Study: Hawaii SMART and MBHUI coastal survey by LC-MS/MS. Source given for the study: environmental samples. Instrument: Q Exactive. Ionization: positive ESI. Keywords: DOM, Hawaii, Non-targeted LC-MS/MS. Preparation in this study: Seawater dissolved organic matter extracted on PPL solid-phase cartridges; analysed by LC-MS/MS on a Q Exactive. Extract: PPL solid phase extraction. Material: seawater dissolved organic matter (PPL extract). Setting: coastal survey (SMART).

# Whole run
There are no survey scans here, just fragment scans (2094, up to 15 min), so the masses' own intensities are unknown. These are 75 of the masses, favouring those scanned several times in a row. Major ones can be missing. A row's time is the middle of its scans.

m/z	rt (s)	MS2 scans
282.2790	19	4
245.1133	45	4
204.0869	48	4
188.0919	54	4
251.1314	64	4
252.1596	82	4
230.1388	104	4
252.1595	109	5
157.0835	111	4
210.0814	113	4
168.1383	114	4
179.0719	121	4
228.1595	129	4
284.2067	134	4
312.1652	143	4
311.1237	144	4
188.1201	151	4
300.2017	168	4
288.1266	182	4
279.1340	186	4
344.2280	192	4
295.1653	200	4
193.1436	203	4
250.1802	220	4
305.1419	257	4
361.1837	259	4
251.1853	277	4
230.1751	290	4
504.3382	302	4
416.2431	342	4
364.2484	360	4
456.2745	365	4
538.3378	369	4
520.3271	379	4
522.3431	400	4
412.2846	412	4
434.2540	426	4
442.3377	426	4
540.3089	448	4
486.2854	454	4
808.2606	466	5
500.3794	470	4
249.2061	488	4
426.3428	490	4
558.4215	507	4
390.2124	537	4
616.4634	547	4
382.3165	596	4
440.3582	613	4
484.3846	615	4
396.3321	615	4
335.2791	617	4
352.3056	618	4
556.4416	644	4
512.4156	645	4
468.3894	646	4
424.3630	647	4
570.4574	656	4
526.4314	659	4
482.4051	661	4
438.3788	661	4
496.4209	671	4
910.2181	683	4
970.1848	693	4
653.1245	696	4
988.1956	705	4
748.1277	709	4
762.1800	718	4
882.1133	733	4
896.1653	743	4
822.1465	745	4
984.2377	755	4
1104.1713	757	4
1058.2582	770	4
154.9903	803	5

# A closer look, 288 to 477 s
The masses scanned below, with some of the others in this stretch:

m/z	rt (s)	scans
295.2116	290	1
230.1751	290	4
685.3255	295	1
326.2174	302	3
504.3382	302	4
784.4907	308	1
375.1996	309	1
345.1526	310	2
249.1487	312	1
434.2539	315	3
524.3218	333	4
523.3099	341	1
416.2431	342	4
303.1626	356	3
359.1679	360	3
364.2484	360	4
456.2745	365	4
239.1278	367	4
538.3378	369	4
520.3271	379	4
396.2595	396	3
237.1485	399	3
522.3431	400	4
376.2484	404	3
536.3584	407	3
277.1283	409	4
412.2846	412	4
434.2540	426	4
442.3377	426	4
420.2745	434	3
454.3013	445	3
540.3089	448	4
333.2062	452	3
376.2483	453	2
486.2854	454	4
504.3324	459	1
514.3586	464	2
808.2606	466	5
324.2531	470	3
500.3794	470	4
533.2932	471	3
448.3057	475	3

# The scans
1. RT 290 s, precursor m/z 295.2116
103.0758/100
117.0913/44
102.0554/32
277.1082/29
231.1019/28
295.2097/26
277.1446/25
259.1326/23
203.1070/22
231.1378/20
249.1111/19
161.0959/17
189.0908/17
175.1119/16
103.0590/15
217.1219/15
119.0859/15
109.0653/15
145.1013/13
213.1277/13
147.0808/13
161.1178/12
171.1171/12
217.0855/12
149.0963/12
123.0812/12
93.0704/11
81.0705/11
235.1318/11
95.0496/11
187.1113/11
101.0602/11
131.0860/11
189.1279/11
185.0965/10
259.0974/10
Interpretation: Ion C14H31O6+, likely [M+H]+ of C14H30O6; structure open.

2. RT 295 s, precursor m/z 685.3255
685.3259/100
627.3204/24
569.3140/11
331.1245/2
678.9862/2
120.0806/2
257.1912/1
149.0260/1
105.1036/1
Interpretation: Fragments with one fitting formula: 120.0806 C8H10N+.

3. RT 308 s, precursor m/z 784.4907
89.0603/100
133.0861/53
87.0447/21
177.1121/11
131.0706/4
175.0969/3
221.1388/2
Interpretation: [M+NH4]+ of C34H70O18, probably HO-PEG17-OH, OCCOCCOCCOCCOCCOCCOCCOCCOCCOCCOCCOCCOCCOCCOCCOCCOCCO. Confidence 0.87. Class: Organooxygen compounds.
Ranked candidates for C34H70O18 [M+NH4]+: HO-PEG17-OH, OCCOCCOCCOCCOCCOCCOCCOCCOCCOCCOCCOCCOCCOCCOCCOCCOCCO, p=0.87 | none of these, p=0.13
Assigned peaks: m/z 87.0447 C4H7O2+ | m/z 89.0603 C4H9O2+ (piece *CCOCCO) | m/z 133.0861 C6H13O3+ (piece *CCOCCOCCO) | m/z 177.1121 C8H17O4+ (piece *CCOCCOCCOCCO)

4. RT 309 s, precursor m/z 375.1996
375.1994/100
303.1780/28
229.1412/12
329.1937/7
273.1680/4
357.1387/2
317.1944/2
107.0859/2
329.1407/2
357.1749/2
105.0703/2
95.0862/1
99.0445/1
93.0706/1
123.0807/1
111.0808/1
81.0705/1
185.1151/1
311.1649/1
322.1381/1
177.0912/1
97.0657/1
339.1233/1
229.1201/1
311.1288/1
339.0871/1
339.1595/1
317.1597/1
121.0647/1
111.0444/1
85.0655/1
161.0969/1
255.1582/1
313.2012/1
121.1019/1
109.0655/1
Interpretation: Ion C16H32NaO8+, likely [M+Na]+ of C16H32O8; structure open. This scan alone may not settle the call. Confidence 0.78.
Assigned peaks: m/z 81.0705 C6H9+ | m/z 93.0706 C7H9+ | m/z 95.0862 C7H11+ | m/z 97.0657 C6H9O+ | m/z 99.0445 C5H7O2+ | m/z 105.0703 C8H9+ | m/z 107.0859 C8H11+ | m/z 111.0808 C7H11O+ | m/z 121.0647 C8H9O+ | m/z 123.0807 C8H11O+ | m/z 177.0912 C11H13O2+ | m/z 185.1151 C8H18NaO3+ | m/z 229.1412 C10H22NaO4+ | m/z 273.1680 C12H26NaO5+ | m/z 303.1780 C13H28NaO6+ | m/z 317.1944 C14H30NaO6+ | m/z 329.1937 C15H30NaO6+ | m/z 375.1994 precursor

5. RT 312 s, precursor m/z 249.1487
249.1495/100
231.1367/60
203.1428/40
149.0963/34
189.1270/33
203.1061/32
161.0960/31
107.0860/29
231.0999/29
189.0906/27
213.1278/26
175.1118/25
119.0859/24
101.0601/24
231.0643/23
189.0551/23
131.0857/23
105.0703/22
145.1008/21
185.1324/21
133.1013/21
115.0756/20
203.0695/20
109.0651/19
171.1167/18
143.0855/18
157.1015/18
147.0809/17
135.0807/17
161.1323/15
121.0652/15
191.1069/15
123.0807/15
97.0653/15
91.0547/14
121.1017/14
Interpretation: Ion C15H21O3+, likely [M+H]+ of C15H20O3; structure open. Confidence 0.81. Class: Prenol lipids.
Assigned peaks: m/z 91.0547 C7H7+ | m/z 97.0653 C6H9O+ | m/z 101.0601 C5H9O2+ | m/z 105.0703 C8H9+ | m/z 107.0860 C8H11+ | m/z 109.0651 C7H9O+ | m/z 115.0756 C6H11O2+ | m/z 119.0859 C9H11+ | m/z 121.0652 C8H9O+ | m/z 121.1017 C9H13+ | m/z 123.0807 C8H11O+ | m/z 131.0857 C10H11+ | m/z 133.1013 C10H13+ | m/z 135.0807 C9H11O+ | m/z 143.0855 C11H11+ | m/z 145.1008 C11H13+ | m/z 147.0809 C10H11O+ | m/z 149.0963 C10H13O+ | m/z 157.1015 C12H13+ | m/z 161.0960 C11H13O+ | m/z 161.1323 C12H17+ | m/z 171.1167 C13H15+ | m/z 175.1118 C12H15O+ | m/z 185.1324 C14H17+ | m/z 189.0906 C12H13O2+ | m/z 189.1270 C13H17O+ | m/z 191.1069 C12H15O2+ | m/z 203.1428 C14H19O+ | m/z 213.1278 C15H17O+ | m/z 249.1495 precursor

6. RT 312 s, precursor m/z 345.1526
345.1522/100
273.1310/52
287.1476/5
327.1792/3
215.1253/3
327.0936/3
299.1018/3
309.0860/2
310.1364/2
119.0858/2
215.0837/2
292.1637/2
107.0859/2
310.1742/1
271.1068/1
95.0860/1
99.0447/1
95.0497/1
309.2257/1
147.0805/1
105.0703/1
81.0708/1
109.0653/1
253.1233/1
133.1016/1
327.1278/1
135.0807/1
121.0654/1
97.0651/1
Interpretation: Tentative composition C14H26NaO8+. Confidence 0.53.
Assigned peaks: m/z 215.1253 C9H20NaO4+ | m/z 273.1310 C11H22NaO6+ | m/z 287.1476 C12H24NaO6+ | m/z 345.1522 precursor

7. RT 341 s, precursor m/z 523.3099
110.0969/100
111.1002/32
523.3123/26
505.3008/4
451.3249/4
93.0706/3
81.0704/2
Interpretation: Tentative composition C23H48NaO11+. This ion alone may not settle the call. Much of the strong signal is not assigned to this ion.

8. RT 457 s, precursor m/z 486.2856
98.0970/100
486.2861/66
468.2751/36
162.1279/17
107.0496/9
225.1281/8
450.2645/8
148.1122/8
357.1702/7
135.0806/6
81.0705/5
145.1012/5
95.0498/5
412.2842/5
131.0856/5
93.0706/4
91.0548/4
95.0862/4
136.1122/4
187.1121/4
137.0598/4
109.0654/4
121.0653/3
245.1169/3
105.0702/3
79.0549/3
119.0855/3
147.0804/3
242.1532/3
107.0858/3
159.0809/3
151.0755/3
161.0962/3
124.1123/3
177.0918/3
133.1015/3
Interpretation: Composition C28H40NO6+; not identified further. Confidence 1.00.
Assigned peaks: m/z 81.0705 C6H9+ | m/z 91.0548 C7H7+ | m/z 93.0706 C7H9+ | m/z 95.0498 C6H7O+ | m/z 98.0970 C6H12N+ | m/z 107.0496 C7H7O+ | m/z 131.0856 C10H11+ | m/z 135.0806 C9H11O+ | m/z 145.1012 C11H13+ | m/z 148.1122 C10H14N+ | m/z 162.1279 C11H16N+ | m/z 225.1281 C16H17O+ | m/z 357.1702 C21H25O5+ | m/z 450.2645 C28H36NO4+ | m/z 468.2751 C28H38NO5+ | m/z 486.2861 precursor

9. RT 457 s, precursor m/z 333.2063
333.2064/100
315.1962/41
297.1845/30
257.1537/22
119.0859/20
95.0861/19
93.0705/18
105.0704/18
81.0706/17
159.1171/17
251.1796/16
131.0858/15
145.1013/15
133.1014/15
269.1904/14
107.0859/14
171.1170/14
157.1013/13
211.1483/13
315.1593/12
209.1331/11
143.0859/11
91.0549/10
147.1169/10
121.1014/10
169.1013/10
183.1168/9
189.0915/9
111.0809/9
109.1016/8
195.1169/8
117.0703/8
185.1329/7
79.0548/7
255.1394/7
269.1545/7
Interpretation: Composition C20H29O4+; not identified further. Confidence 1.00.
Ranked candidates: Andrographolide, C=C1CCC2C(C)(CO)C(O)CCC2(C)C1CC=C1C(=O)OCC1O as [M+H-H2O]+, p=0.16 | C=C1CCC2C(C)(CO)C(O)CCC2(C)C1C=CC1=CCOC1=O as [M+H]+, p=0.03 | none of these, p=0.81
Assigned peaks: m/z 79.0548 C6H7+ | m/z 81.0706 C6H9+ | m/z 91.0549 C7H7+ | m/z 93.0705 C7H9+ | m/z 95.0861 C7H11+ | m/z 105.0704 C8H9+ | m/z 107.0859 C8H11+ | m/z 109.1016 C8H13+ | m/z 111.0809 C7H11O+ | m/z 117.0703 C9H9+ | m/z 119.0859 C9H11+ | m/z 121.1014 C9H13+ | m/z 131.0858 C10H11+ | m/z 133.1014 C10H13+ | m/z 143.0859 C11H11+ | m/z 145.1013 C11H13+ | m/z 147.1169 C11H15+ | m/z 157.1013 C12H13+ | m/z 159.1171 C12H15+ | m/z 169.1013 C13H13+ | m/z 171.1170 C13H15+ | m/z 183.1168 C14H15+ | m/z 185.1329 C14H17+ | m/z 189.0915 C12H13O2+ | m/z 211.1483 C16H19+ | m/z 251.1796 C19H23+ | m/z 255.1394 C17H19O2+ | m/z 257.1537 C17H21O2+ | m/z 269.1545 C18H21O2+ | m/z 269.1904 C19H25O+ | m/z 315.1962 C20H27O3+ | m/z 333.2064 precursor

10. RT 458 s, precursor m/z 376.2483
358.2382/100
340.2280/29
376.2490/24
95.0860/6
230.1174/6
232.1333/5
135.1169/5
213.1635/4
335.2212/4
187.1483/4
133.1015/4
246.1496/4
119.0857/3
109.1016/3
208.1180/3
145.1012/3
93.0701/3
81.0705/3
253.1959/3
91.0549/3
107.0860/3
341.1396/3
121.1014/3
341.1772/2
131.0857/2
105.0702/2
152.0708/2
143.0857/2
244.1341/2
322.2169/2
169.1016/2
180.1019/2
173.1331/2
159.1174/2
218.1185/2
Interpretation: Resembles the [M+H]+ spectrum of 14 alpha-hydroxytestosterone (CC12CCC(=O)C=C1CCC1C2CCC2(C)C(O)CCC12O, m/z 305.2111); the precursor differs by +C3H5NO. 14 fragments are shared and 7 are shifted. Ion C22H34NO4+, neutral C22H33NO4. The formula is firmer than the structure.
Assigned peaks: m/z 81.0705 C6H9+ | m/z 93.0701 C7H9+ | m/z 95.0860 C7H11+ | m/z 105.0702 C8H9+ | m/z 107.0860 C8H11+ | m/z 109.1016 C8H13+ | m/z 119.0857 C9H11+ | m/z 133.1015 C10H13+ | m/z 143.0857 C11H11+ | m/z 145.1012 C11H13+ | m/z 159.1174 C12H15+ | m/z 169.1016 C13H13+ | m/z 173.1331 C13H17+ | m/z 180.1019 C10H14NO2+ | m/z 187.1483 C14H19+ | m/z 232.1333 C14H18NO2+ | m/z 244.1341 C15H18NO2+ | m/z 246.1496 C15H20NO2+ | m/z 322.2169 C22H28NO+ | m/z 340.2280 C22H30NO2+ | m/z 358.2382 C22H32NO3+ | m/z 376.2490 precursor

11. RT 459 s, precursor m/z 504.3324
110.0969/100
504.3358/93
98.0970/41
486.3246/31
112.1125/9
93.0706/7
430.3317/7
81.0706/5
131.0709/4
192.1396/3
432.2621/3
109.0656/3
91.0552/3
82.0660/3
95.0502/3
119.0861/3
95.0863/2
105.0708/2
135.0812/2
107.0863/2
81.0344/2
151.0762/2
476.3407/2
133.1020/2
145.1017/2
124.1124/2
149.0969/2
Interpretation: Composition C29H46NO6+; not identified further. Confidence 1.00.
Assigned peaks: m/z 81.0706 C6H9+ | m/z 93.0706 C7H9+ | m/z 98.0970 C6H12N+ | m/z 110.0969 C7H12N+ | m/z 112.1125 C7H14N+ | m/z 430.3317 C27H44NO3+ | m/z 486.3246 C29H44NO5+ | m/z 504.3358 precursor

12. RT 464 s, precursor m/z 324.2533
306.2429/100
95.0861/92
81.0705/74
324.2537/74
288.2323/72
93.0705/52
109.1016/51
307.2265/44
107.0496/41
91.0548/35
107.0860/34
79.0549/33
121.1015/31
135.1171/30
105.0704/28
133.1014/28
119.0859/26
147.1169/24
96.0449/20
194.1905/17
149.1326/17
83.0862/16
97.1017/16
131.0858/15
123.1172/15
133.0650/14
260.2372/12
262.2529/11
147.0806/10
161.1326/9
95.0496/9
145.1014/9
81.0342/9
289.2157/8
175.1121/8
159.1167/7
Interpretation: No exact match. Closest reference: rosiptor, C=C1CCC2C(CN)C(C3(C)CCC(O)CC3CO)CCC12C ([M+H]+ 322.2741), shifted by +1.9793 (+O -CH2). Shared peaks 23, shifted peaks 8. Formula C19H33NO3, [M+H]+. The link is tentative.
Assigned peaks: m/z 79.0549 C6H7+ | m/z 81.0342 C5H5O+ | m/z 81.0705 C6H9+ | m/z 83.0862 C6H11+ | m/z 91.0548 C7H7+ | m/z 93.0705 C7H9+ | m/z 95.0496 C6H7O+ | m/z 95.0861 C7H11+ | m/z 97.1017 C7H13+ | m/z 105.0704 C8H9+ | m/z 107.0496 C7H7O+ | m/z 107.0860 C8H11+ | m/z 109.1016 C8H13+ | m/z 119.0859 C9H11+ | m/z 121.1015 C9H13+ | m/z 123.1172 C9H15+ | m/z 131.0858 C10H11+ | m/z 133.0650 C9H9O+ | m/z 133.1014 C10H13+ | m/z 135.1171 C10H15+ | m/z 145.1014 C11H13+ | m/z 147.0806 C10H11O+ | m/z 147.1169 C11H15+ | m/z 149.1326 C11H17+ | m/z 159.1167 C12H15+ | m/z 161.1326 C12H17+ | m/z 175.1121 C12H15O+ | m/z 288.2323 C19H30NO+ | m/z 306.2429 C19H32NO2+ | m/z 324.2537 precursor

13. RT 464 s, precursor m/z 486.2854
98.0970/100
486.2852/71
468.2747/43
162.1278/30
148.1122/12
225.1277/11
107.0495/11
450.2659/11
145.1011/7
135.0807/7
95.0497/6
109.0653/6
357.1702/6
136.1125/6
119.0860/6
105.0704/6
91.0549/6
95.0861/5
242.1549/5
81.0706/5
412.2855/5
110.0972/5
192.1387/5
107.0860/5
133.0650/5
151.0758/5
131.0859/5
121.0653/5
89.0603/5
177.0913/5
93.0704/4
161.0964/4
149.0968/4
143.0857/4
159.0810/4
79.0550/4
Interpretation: Composition C28H40NO6+; not identified further. Confidence 1.00.
Assigned peaks: m/z 79.0550 C6H7+ | m/z 81.0706 C6H9+ | m/z 91.0549 C7H7+ | m/z 93.0704 C7H9+ | m/z 95.0497 C6H7O+ | m/z 95.0861 C7H11+ | m/z 98.0970 C6H12N+ | m/z 105.0704 C8H9+ | m/z 107.0495 C7H7O+ | m/z 107.0860 C8H11+ | m/z 109.0653 C7H9O+ | m/z 110.0972 C7H12N+ | m/z 119.0860 C9H11+ | m/z 121.0653 C8H9O+ | m/z 131.0859 C10H11+ | m/z 133.0650 C9H9O+ | m/z 135.0807 C9H11O+ | m/z 136.1125 C9H14N+ | m/z 143.0857 C11H11+ | m/z 145.1011 C11H13+ | m/z 148.1122 C10H14N+ | m/z 149.0968 C10H13O+ | m/z 151.0758 C9H11O2+ | m/z 159.0810 C11H11O+ | m/z 161.0964 C11H13O+ | m/z 162.1278 C11H16N+ | m/z 177.0913 C11H13O2+ | m/z 192.1387 C12H18NO+ | m/z 225.1277 C16H17O+ | m/z 242.1549 C16H20NO+ | m/z 357.1702 C21H25O5+ | m/z 412.2855 C26H38NO3+ | m/z 450.2659 C28H36NO4+ | m/z 468.2747 C28H38NO5+ | m/z 486.2852 precursor

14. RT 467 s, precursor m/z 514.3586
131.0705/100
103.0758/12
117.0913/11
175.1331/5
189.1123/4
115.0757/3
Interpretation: Ion C24H52NO10+, likely [M+NH4]+ of C24H48O10; structure open. Confidence 0.98.
Ranked candidates for C24H48O10 [M+NH4]+: CC(O)COC(C)COC(C)COC(C)COC(C)COC(C)COC(C)COC(C)C(=O)O (in silico), p=0.13 | CC(O)COC(C)COC(C)COC(C)COC(C)COC(C)COC(C)COCCC(=O)O, p=0.10 | CC(O)COC(C)COC(C)COC(C)C(=O)OC(C)COC(C)COC(C)COC(C)CO, p=0.04 | none of these, p=0.73
Assigned peaks: m/z 103.0758 C5H11O2+ | m/z 117.0913 C6H13O2+ | m/z 131.0705 C6H11O3+ | m/z 175.1331 C9H19O3+

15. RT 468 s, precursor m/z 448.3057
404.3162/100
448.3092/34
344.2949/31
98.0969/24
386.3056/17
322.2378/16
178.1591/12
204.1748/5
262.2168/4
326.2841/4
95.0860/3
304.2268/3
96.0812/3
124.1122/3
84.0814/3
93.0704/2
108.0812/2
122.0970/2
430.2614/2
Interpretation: Composition C26H42NO5+; not identified further. Confidence 0.99.
Assigned peaks: m/z 98.0969 C6H12N+ | m/z 178.1591 C12H20N+ | m/z 204.1748 C14H22N+ | m/z 262.2168 C17H28NO+ | m/z 322.2378 C19H32NO3+ | m/z 344.2949 C23H38NO+ | m/z 386.3056 C25H40NO2+ | m/z 404.3162 C25H42NO3+ | m/z 448.3092 precursor

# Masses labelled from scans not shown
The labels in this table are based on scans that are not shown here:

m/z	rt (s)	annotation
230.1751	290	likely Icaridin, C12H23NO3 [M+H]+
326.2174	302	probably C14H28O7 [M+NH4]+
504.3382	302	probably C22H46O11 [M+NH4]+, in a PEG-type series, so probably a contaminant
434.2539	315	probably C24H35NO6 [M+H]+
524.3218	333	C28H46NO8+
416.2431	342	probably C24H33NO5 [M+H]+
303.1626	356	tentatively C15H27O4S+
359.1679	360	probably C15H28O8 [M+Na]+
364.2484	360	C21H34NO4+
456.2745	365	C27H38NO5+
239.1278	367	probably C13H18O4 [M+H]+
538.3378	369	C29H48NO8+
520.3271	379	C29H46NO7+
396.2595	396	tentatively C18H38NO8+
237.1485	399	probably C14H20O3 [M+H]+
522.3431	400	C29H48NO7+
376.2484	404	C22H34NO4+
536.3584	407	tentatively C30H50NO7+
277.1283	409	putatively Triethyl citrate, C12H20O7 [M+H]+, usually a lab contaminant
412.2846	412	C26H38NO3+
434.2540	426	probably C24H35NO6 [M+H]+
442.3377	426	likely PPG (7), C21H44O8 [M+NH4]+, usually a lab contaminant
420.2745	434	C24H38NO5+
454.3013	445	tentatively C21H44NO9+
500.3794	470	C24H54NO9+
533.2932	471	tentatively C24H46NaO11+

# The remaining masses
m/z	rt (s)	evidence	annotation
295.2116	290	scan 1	probably C14H30O6 [M+H]+
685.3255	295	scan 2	no label
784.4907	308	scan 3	likely HO-PEG17-OH, C34H70O18 [M+NH4]+, usually a lab contaminant
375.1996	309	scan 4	probably C16H32O8 [M+Na]+
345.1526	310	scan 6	tentatively C14H26NaO8+
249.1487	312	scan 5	probably C15H20O3 [M+H]+
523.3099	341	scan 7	tentatively C23H48NaO11+ (the spectrum may be mixed)
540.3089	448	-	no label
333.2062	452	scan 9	C20H29O4+
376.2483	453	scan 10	probably C22H33NO4 [M+H]+
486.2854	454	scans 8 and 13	C28H40NO6+
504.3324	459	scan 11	C29H46NO6+
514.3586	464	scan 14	probably C24H48O10 [M+NH4]+
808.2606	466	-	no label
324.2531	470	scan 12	probably C19H33NO3 [M+H]+
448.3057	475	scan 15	C26H42NO5+